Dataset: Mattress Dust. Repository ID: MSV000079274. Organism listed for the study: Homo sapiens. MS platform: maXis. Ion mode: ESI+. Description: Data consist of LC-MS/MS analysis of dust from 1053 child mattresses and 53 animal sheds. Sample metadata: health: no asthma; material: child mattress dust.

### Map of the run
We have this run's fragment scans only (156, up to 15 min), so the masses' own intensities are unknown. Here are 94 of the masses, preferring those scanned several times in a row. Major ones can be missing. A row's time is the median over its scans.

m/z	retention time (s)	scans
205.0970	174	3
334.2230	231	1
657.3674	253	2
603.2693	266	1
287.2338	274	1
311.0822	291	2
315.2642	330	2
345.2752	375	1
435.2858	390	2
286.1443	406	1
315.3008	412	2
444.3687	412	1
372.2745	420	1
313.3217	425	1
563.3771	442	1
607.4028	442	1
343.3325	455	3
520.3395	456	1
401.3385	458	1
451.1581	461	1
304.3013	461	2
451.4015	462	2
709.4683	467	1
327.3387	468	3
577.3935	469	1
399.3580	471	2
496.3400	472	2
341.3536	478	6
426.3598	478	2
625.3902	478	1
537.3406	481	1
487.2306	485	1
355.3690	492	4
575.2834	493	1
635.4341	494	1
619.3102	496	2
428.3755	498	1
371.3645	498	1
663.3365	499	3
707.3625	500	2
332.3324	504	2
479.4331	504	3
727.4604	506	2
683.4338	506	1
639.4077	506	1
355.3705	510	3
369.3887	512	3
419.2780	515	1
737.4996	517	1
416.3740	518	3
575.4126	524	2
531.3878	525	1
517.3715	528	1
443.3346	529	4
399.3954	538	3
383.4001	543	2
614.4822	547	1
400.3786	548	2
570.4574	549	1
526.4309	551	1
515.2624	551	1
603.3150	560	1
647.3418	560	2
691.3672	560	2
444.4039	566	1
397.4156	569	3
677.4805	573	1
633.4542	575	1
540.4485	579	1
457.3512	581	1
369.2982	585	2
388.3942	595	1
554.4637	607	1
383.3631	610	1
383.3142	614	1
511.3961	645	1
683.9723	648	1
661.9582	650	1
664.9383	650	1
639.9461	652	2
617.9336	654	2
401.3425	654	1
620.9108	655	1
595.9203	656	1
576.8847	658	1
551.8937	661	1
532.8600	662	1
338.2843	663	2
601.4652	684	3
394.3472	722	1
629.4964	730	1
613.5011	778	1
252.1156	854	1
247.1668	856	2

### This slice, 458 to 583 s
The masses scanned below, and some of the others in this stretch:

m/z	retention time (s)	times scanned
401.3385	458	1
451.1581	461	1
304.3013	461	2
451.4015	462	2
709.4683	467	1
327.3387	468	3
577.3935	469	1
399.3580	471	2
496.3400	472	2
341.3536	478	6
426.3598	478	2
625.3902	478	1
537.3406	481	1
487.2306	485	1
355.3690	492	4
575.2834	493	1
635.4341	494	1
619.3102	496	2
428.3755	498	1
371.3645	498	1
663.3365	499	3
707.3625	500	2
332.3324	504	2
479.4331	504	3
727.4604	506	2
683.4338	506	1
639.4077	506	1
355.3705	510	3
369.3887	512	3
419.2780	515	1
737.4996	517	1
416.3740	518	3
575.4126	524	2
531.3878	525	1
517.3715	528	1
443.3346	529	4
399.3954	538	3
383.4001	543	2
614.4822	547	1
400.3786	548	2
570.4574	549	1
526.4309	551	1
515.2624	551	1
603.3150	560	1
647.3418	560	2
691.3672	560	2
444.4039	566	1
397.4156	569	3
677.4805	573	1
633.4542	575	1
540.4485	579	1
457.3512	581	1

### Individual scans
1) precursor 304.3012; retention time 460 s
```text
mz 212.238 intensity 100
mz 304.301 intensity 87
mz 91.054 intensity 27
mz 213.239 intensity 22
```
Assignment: [M]+ of C21H38N: Benzododecinium, CCCCCCCCCCCC[N+](C)(C)Cc1ccccc1, or an isomer much like it. Confidence 0.97. Likely class: Benzene and substituted derivatives.
Fragment ions: 91.054: C7H7+ | 212.238: C14H30N+ | 304.301: C21H38N+ (precursor)

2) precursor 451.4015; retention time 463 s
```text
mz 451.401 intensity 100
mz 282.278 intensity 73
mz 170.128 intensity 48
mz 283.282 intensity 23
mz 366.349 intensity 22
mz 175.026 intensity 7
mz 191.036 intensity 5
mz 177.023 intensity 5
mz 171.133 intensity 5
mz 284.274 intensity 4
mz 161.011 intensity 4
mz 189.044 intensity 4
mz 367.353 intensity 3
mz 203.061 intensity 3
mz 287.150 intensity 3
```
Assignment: Candidate ion formulas, none certain: C26H51N4O2+ 0.16. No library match.

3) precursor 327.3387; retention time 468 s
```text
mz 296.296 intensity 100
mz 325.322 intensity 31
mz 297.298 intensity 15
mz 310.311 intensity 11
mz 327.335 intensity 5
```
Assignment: Ion C20H43N2O+, likely [M+H]+ of C20H42N2O; structure open. Confidence 0.99.
Fragment ions: 296.296: C19H38NO+ | 310.311: C20H40NO+ | 327.335: C20H43N2O+ (precursor)
Ranked candidates for C20H42N2O [M+H]+: N-[3-(methylamino)propyl]hexadecanamide, CCCCCCCCCCCCCCCC(=O)NCCCNC 45% | other 55%

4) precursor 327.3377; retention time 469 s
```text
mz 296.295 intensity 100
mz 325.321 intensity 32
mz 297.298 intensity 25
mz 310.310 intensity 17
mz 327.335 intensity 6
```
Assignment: Ion C20H43N2O+, likely [M+H]+ of C20H42N2O; structure open. Confidence 0.99.
Fragment ions: 296.295: C19H38NO+ | 310.310: C20H40NO+ | 327.335: C20H43N2O+ (precursor)
Ranked candidates for C20H42N2O [M+H]+: N-[3-(methylamino)propyl]hexadecanamide, CCCCCCCCCCCCCCCC(=O)NCCCNC 45% | other 55%

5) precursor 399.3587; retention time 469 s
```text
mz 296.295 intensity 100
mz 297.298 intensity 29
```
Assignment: Likely pendecamaine, CCCCCCCCCCCCCCCC(=O)NCCC[N+](C)(C)CC(=O)[O-] or a close isomer (C23H46N2O3, [M+H]+). Confidence 0.80. Likely class: Carboxylic acids and derivatives.
Fragment ions: 296.295: C19H38NO+

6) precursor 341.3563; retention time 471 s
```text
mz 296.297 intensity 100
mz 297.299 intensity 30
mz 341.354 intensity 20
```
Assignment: Likely N-[3-(dimethylamino)propyl]hexadecanamide, CCCCCCCCCCCCCCCC(=O)NCCCN(C)C or a close isomer (C21H44N2O, [M+H]+). Confidence 0.74.
Fragment ions: 296.297: C19H38NO+ | 341.354: C21H45N2O+ (precursor)

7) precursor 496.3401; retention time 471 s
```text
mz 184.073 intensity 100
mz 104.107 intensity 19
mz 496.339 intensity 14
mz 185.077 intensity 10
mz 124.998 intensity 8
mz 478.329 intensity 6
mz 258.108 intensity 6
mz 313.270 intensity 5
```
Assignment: Fragments are those of a lysophosphatidylcholine. Mass fits LPC 16:0, C24H50NO7P, as [M+H]+.
Fragment ions: 104.107: C5H14NO+ | 124.998: C2H6O4P+ | 184.073: C5H15NO4P+ | 258.108: C8H21NO6P+ | 313.270: C19H37O3+ | 478.329: C24H49NO6P+ | 496.339: C24H51NO7P+ (precursor)

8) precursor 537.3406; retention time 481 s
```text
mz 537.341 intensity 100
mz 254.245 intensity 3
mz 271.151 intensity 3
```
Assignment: Ion formula probably C28H50NaO8+. A better scan would help confirm this.

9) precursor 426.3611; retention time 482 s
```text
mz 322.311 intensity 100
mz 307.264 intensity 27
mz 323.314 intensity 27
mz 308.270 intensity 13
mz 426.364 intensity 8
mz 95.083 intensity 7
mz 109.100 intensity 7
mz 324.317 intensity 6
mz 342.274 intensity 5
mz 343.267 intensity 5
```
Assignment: Candidate ion formulas, none certain: C25H48NO4+ 0.16. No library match.

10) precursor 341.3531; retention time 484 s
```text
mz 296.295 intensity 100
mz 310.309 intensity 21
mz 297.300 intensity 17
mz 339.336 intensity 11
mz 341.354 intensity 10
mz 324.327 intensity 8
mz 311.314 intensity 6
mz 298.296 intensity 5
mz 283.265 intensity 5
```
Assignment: Ion C21H45N2O+, likely [M+H]+ of C21H44N2O; structure open. Confidence 0.87. Likely class: Fatty Acyls.
Fragment ions: 296.295: C19H38NO+ | 310.309: C20H40NO+ | 324.327: C21H42NO+ | 341.354: C21H45N2O+ (precursor)
Ranked candidates for C21H44N2O [M+H]+: N-[3-(dimethylamino)propyl]hexadecanamide, CCCCCCCCCCCCCCCC(=O)NCCCN(C)C 7% | N-[2-(methylamino)ethyl]octadecanamide, CCCCCCCCCCCCCCCCCC(=O)NCCNC 3% | other 90%

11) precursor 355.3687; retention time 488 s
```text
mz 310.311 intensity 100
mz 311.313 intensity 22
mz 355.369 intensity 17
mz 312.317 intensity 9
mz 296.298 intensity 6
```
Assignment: Composition C22H47N2O+; not identified further. Confidence 0.95. Likely class: Fatty Acyls.
Fragment ions: 296.298: C19H38NO+ | 310.311: C20H40NO+ | 355.369: C22H47N2O+ (precursor)
Ranked candidates for C22H46N2O [M+H]+: N-[2-(dimethylamino)ethyl]octadecanamide, CCCCCCCCCCCCCCCCCC(=O)NCCN(C)C 25% | N-[2-(dimethylamino)ethyl]-16-methylheptadecanamide, CC(C)CCCCCCCCCCCCCCC(=O)NCCN(C)C 7% | other 68%

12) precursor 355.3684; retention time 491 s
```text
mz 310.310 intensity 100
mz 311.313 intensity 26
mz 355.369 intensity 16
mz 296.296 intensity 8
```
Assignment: Composition C22H47N2O+; not identified further. Confidence 0.95. Likely class: Fatty Acyls.
Fragment ions: 296.296: C19H38NO+ | 310.310: C20H40NO+ | 355.369: C22H47N2O+ (precursor)
Ranked candidates for C22H46N2O [M+H]+: N-[2-(dimethylamino)ethyl]octadecanamide, CCCCCCCCCCCCCCCCCC(=O)NCCN(C)C 25% | N-[2-(dimethylamino)ethyl]-16-methylheptadecanamide, CC(C)CCCCCCCCCCCCCCC(=O)NCCN(C)C 7% | other 68%

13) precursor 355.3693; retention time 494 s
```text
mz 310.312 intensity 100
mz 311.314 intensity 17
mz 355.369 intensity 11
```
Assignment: Composition C22H47N2O+; not identified further. Confidence 0.95. Likely class: Fatty Acyls.
Fragment ions: 310.312: C20H40NO+ | 355.369: C22H47N2O+ (precursor)
Ranked candidates for C22H46N2O [M+H]+: N-[2-(dimethylamino)ethyl]octadecanamide, CCCCCCCCCCCCCCCCCC(=O)NCCN(C)C 25% | N-[2-(dimethylamino)ethyl]-16-methylheptadecanamide, CC(C)CCCCCCCCCCCCCCC(=O)NCCN(C)C 7% | other 68%

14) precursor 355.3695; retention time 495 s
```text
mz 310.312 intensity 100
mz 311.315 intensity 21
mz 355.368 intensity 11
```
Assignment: Composition C22H47N2O+; not identified further. Confidence 0.95. Likely class: Fatty Acyls.
Fragment ions: 310.312: C20H40NO+ | 355.368: C22H47N2O+ (precursor)
Ranked candidates for C22H46N2O [M+H]+: N-[2-(dimethylamino)ethyl]octadecanamide, CCCCCCCCCCCCCCCCCC(=O)NCCN(C)C 25% | N-[2-(dimethylamino)ethyl]-16-methylheptadecanamide, CC(C)CCCCCCCCCCCCCCC(=O)NCCN(C)C 7% | other 68%

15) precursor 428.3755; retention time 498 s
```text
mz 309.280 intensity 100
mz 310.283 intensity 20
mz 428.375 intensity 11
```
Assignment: Tentatively CCCCCCCCC=CCCCCCCCC(=O)OCC[N+](C)(CCO)CCO or a related isomer (C25H50NO4, [M]+). Confidence 0.59.
Fragment ions: 309.280: C20H37O2+ | 428.375: C25H50NO4+ (precursor)

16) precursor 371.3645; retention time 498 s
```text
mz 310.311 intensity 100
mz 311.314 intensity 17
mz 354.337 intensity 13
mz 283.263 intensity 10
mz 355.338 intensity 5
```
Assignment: Ion C22H47N2O2+, likely [M+H]+ of C22H46N2O2; structure open. Confidence 0.99.
Fragment ions: 283.263: C18H35O2+ | 310.311: C20H40NO+ | 354.337: C22H44NO2+

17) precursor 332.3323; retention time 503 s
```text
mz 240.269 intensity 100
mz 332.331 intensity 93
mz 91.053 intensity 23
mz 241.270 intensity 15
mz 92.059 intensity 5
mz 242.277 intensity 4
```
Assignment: [M]+ of C23H42N: Benzyl-dimethyl-tetradecylammonium, CCCCCCCCCCCCCC[N+](C)(C)Cc1ccccc1, or an isomer much like it. Confidence 0.97. Likely class: Benzene and substituted derivatives.
Fragment ions: 91.053: C7H7+ | 240.269: C16H34N+ | 332.331: C23H42N+ (precursor)

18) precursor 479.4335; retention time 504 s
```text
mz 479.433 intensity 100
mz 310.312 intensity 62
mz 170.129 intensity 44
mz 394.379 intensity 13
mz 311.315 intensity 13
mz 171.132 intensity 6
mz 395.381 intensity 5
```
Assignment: Candidate ion formulas, none certain: C28H55N4O2+ 0.24. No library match.

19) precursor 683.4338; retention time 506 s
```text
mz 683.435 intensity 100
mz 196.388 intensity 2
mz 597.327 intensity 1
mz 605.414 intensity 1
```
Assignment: Ion formula probably C37H63O11+. A better scan would help confirm this.

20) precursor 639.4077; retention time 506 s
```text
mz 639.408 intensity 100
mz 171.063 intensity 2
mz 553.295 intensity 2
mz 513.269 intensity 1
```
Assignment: Ion formula probably C33H60NaO10+. Confidence 0.55.
Fragment ions: 513.269: C24H42NaO10+ | 553.295: C27H46NaO10+ | 639.408: C33H60NaO10+ (precursor)
Ranked candidates for C33H60O10 [M+Na]+: Nonoxynol-9, CCCCCCCCCc1ccc(OCCOCCOCCOCCOCCOCCOCCOCCOCCO)cc1 11% | other 89%

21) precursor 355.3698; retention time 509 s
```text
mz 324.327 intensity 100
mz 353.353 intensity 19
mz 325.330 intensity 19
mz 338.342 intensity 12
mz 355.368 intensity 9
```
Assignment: Ion C22H47N2O+, likely [M+H]+ of C22H46N2O; structure open. Confidence 0.97.
Fragment ions: 324.327: C21H42NO+ | 338.342: C22H44NO+ | 355.368: C22H47N2O+ (precursor)
Ranked candidates for C22H46N2O [M+H]+: N-[3-(methylamino)propyl]octadecanamide, CCCCCCCCCCCCCCCCCC(=O)NCCCNC 13% | CCCCCCCCCCCCCCCCCC(=O)N(C)CCCN (in silico) 3% | other 84%

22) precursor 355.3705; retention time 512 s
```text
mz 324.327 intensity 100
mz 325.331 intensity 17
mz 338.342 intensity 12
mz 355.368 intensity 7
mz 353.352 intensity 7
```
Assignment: Ion C22H47N2O+, likely [M+H]+ of C22H46N2O; structure open. Confidence 0.97.
Fragment ions: 324.327: C21H42NO+ | 338.342: C22H44NO+ | 355.368: C22H47N2O+ (precursor)
Ranked candidates for C22H46N2O [M+H]+: N-[3-(methylamino)propyl]octadecanamide, CCCCCCCCCCCCCCCCCC(=O)NCCCNC 13% | CCCCCCCCCCCCCCCCCC(=O)N(C)CCCN (in silico) 3% | other 84%

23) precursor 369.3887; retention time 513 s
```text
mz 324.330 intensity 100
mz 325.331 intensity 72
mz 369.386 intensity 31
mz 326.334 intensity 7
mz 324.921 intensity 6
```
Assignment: Composition C23H49N2O+; not identified further.

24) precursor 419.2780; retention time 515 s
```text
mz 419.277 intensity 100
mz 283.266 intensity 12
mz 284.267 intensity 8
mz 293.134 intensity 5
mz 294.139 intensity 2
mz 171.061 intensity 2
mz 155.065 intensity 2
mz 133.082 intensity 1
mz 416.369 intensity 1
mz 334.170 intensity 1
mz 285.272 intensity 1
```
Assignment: Ion formula probably C23H40NaO5+. This ion alone may not settle the call. Confidence 0.78.
Fragment ions: 171.061: C6H12NaO4+ | 283.266: C18H35O2+ | 293.134: C14H22NaO5+ | 419.277: C23H40NaO5+ (precursor)

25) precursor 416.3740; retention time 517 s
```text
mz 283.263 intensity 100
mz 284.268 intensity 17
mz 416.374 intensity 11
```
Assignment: Ion formula probably C24H50NO4+. Confidence 0.71.
Fragment ions: 283.263: C18H35O2+ | 416.374: C24H50NO4+ (precursor)

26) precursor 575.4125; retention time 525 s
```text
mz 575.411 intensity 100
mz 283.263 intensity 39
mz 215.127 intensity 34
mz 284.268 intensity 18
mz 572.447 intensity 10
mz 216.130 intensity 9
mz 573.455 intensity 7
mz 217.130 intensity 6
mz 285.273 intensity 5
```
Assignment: Ion C29H60NaO9+, likely [M+Na]+ of C29H60O9; structure open. Confidence 0.86. Likely class: Organooxygen compounds. This ion alone may not settle the call.
Fragment ions: 283.263: C18H35O2+ | 575.411: C29H60NaO9+ (precursor)

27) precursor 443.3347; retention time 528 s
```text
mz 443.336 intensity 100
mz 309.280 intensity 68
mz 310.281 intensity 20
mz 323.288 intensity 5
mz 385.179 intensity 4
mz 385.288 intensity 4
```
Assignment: Ion formula probably C23H48NaO6+. This ion alone may not settle the call. Confidence 0.74.
Fragment ions: 385.288: C20H42NaO5+ | 443.336: C23H48NaO6+ (precursor)

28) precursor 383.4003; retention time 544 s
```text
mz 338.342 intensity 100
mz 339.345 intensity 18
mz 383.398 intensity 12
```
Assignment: Ion C24H51N2O+, likely [M+H]+ of C24H50N2O; structure open. Confidence 0.98. Likely class: Fatty Acyls.
Fragment ions: 338.342: C22H44NO+ | 383.398: C24H51N2O+ (precursor)
Ranked candidates for C24H50N2O [M+H]+: N-[3-(dimethylamino)propyl]nonadecanamide, CCCCCCCCCCCCCCCCCCC(=O)NCCCN(C)C 12% | N-[2-(dimethylamino)ethyl]icosanamide, CCCCCCCCCCCCCCCCCCCC(=O)NCCN(C)C 7% | N-[4-(dimethylamino)butyl]octadecanamide, CCCCCCCCCCCCCCCCCC(=O)NCCCCN(C)C 4% | N-[3-(dimethylamino)propyl]-N-methyloctadecanamide, CCCCCCCCCCCCCCCCCC(=O)N(C)CCCN(C)C 3% | other 74%

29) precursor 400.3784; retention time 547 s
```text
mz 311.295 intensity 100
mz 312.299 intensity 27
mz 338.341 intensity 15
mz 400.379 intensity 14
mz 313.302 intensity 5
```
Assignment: Ion formula probably C24H50NO3+. Confidence 0.86.
Fragment ions: 311.295: C20H39O2+ | 338.341: C22H44NO+ | 400.379: C24H50NO3+ (precursor)
Ranked candidates for C24H50NO3 [M]+: 2-hydroxyethyl-dimethyl-(2-octadecanoyloxyethyl)azanium, CCCCCCCCCCCCCCCCCC(=O)OCC[N+](C)(C)CCO 45% | other 55%

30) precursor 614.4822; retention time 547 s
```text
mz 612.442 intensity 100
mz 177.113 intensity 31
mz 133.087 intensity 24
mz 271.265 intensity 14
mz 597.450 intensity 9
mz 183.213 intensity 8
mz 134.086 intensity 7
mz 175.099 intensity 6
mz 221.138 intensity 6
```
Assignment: Ion C31H68NO10+, likely [M+NH4]+ of C31H64O10; structure open.

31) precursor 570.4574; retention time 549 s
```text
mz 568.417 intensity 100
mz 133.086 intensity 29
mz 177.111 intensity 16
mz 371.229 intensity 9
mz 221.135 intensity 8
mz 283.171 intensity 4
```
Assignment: Ion C29H64NO9+, likely [M+NH4]+ of C29H60O9; structure open. Much of the strong signal is not assigned to this ion.

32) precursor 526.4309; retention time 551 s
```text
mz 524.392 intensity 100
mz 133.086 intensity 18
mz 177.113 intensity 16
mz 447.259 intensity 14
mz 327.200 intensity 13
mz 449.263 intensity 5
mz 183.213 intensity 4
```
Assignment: Composition C27H60NO8+; not identified further. A better scan would help confirm this. Much of the strong signal is not assigned to this ion.

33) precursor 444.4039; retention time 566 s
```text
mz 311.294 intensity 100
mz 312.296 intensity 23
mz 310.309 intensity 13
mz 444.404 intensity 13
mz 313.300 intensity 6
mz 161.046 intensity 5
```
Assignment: Ion formula probably C26H54NO4+. Confidence 0.68.
Fragment ions: 310.309: C20H40NO+ | 311.294: C20H39O2+ | 444.404: C26H54NO4+ (precursor)
Ranked candidates for C26H54NO4 [M]+: CCCCCCCCCCCCCCCCCC(=O)OCC[N+](C)(C)CCOCCO (in silico) 11% | other 89%

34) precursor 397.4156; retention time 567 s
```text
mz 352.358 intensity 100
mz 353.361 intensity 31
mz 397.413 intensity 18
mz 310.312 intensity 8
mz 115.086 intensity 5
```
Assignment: Ion C25H53N2O+, likely [M+H]+ of C25H52N2O; structure open. Confidence 0.98. Likely class: Fatty Acyls.
Fragment ions: 115.086: C5H11N2O+ | 310.312: C20H40NO+ | 352.358: C23H46NO+ | 397.413: C25H53N2O+ (precursor)
Ranked candidates for C25H52N2O [M+H]+: N-[3-(dimethylamino)propyl]icosanamide, CCCCCCCCCCCCCCCCCCCC(=O)NCCCN(C)C 48% | other 52%

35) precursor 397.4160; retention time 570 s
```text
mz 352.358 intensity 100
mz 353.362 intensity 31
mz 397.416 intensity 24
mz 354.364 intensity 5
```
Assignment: Ion C25H53N2O+, likely [M+H]+ of C25H52N2O; structure open. Confidence 0.98. Likely class: Fatty Acyls.
Fragment ions: 352.358: C23H46NO+ | 397.416: C25H53N2O+ (precursor)
Ranked candidates for C25H52N2O [M+H]+: N-[3-(dimethylamino)propyl]icosanamide, CCCCCCCCCCCCCCCCCCCC(=O)NCCCN(C)C 48% | other 52%

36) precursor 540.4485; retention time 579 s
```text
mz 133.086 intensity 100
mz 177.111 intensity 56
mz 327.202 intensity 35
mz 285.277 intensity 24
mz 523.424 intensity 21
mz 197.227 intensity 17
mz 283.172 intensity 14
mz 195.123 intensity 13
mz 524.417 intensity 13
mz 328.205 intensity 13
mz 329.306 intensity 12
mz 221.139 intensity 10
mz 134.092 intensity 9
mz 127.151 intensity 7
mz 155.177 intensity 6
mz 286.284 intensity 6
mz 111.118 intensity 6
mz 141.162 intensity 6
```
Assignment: Ion C28H62NO8+, likely [M+NH4]+ of C28H58O8; structure open. A better scan would help confirm this. Confidence 0.83.
Fragment ions: 111.118: C8H15+ | 141.162: C10H21+ | 195.123: C8H19O5+ | 197.227: C14H29+ | 285.277: C18H37O2+ | 327.202: C14H31O8+ | 523.424: C28H59O8+ | 524.417: C27H58NO8+
Ranked candidates for C28H58O8 [M+NH4]+: CCCCCCCCCCCCCCOCCOCCOCCOCCOCCOCCOCCO 36% | other 64%

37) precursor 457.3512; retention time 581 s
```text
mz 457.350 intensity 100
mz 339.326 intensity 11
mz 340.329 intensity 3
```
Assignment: Ion C24H50NaO6+, likely [M+Na]+ of C24H50O6; structure open. Confidence 0.90. Likely class: Organooxygen compounds. This ion alone may not settle the call.
Fragment ions: 339.326: C22H43O2+ | 457.350: C24H50NaO6+ (precursor)

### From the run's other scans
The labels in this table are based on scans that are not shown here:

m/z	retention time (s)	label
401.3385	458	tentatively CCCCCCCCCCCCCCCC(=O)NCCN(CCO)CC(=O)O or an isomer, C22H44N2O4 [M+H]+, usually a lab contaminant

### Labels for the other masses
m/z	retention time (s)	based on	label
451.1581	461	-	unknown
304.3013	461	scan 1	Benzododecinium or an isomer, C21H38N [M]+, usually a lab contaminant
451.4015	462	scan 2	unknown
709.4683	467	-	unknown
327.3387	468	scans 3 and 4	probably C20H42N2O [M+H]+
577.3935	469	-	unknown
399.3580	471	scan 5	likely pendecamaine or an isomer, C23H46N2O3 [M+H]+, usually a lab contaminant
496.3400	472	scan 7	LPC 16:0, C24H50NO7P [M+H]+
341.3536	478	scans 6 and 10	likely N-[3-(dimethylamino)propyl]hexadecanamide or an isomer, C21H44N2O [M+H]+, usually a lab contaminant
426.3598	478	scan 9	unknown
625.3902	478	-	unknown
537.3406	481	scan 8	tentatively C28H50NaO8+
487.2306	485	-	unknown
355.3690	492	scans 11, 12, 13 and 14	C22H47N2O+
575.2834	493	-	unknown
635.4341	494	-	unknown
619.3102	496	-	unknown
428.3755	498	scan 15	tentatively CCCCCCCCC=CCCCCCCCC(=O)OCC[N+](C)(CCO)CCO or an isomer, C25H50NO4 [M]+, usually a lab contaminant
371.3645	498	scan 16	probably C22H46N2O2 [M+H]+
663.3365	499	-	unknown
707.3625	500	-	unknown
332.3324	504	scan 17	Benzyl-dimethyl-tetradecylammonium or an isomer, C23H42N [M]+, usually a lab contaminant
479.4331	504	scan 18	unknown
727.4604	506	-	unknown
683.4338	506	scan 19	tentatively C37H63O11+
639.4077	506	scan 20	tentatively C33H60NaO10+
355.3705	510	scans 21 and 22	probably C22H46N2O [M+H]+
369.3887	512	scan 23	probably C23H49N2O+
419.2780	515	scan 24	tentatively C23H40NaO5+
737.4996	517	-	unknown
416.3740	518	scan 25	tentatively C24H50NO4+
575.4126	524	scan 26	probably C29H60O9 [M+Na]+
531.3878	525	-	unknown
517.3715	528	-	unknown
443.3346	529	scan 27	tentatively C23H48NaO6+
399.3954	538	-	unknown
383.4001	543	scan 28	probably C24H50N2O [M+H]+
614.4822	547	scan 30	probably C31H64O10 [M+NH4]+
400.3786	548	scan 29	tentatively C24H50NO3+
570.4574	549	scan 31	probably C29H60O9 [M+NH4]+ (the spectrum may be mixed)
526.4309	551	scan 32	probably C27H60NO8+ (the spectrum may be mixed)
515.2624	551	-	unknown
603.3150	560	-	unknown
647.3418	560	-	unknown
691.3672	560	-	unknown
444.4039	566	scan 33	tentatively C26H54NO4+
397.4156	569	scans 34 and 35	probably C25H52N2O [M+H]+
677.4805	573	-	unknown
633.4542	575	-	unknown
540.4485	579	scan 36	probably C28H58O8 [M+NH4]+
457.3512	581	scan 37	probably C24H50O6 [M+Na]+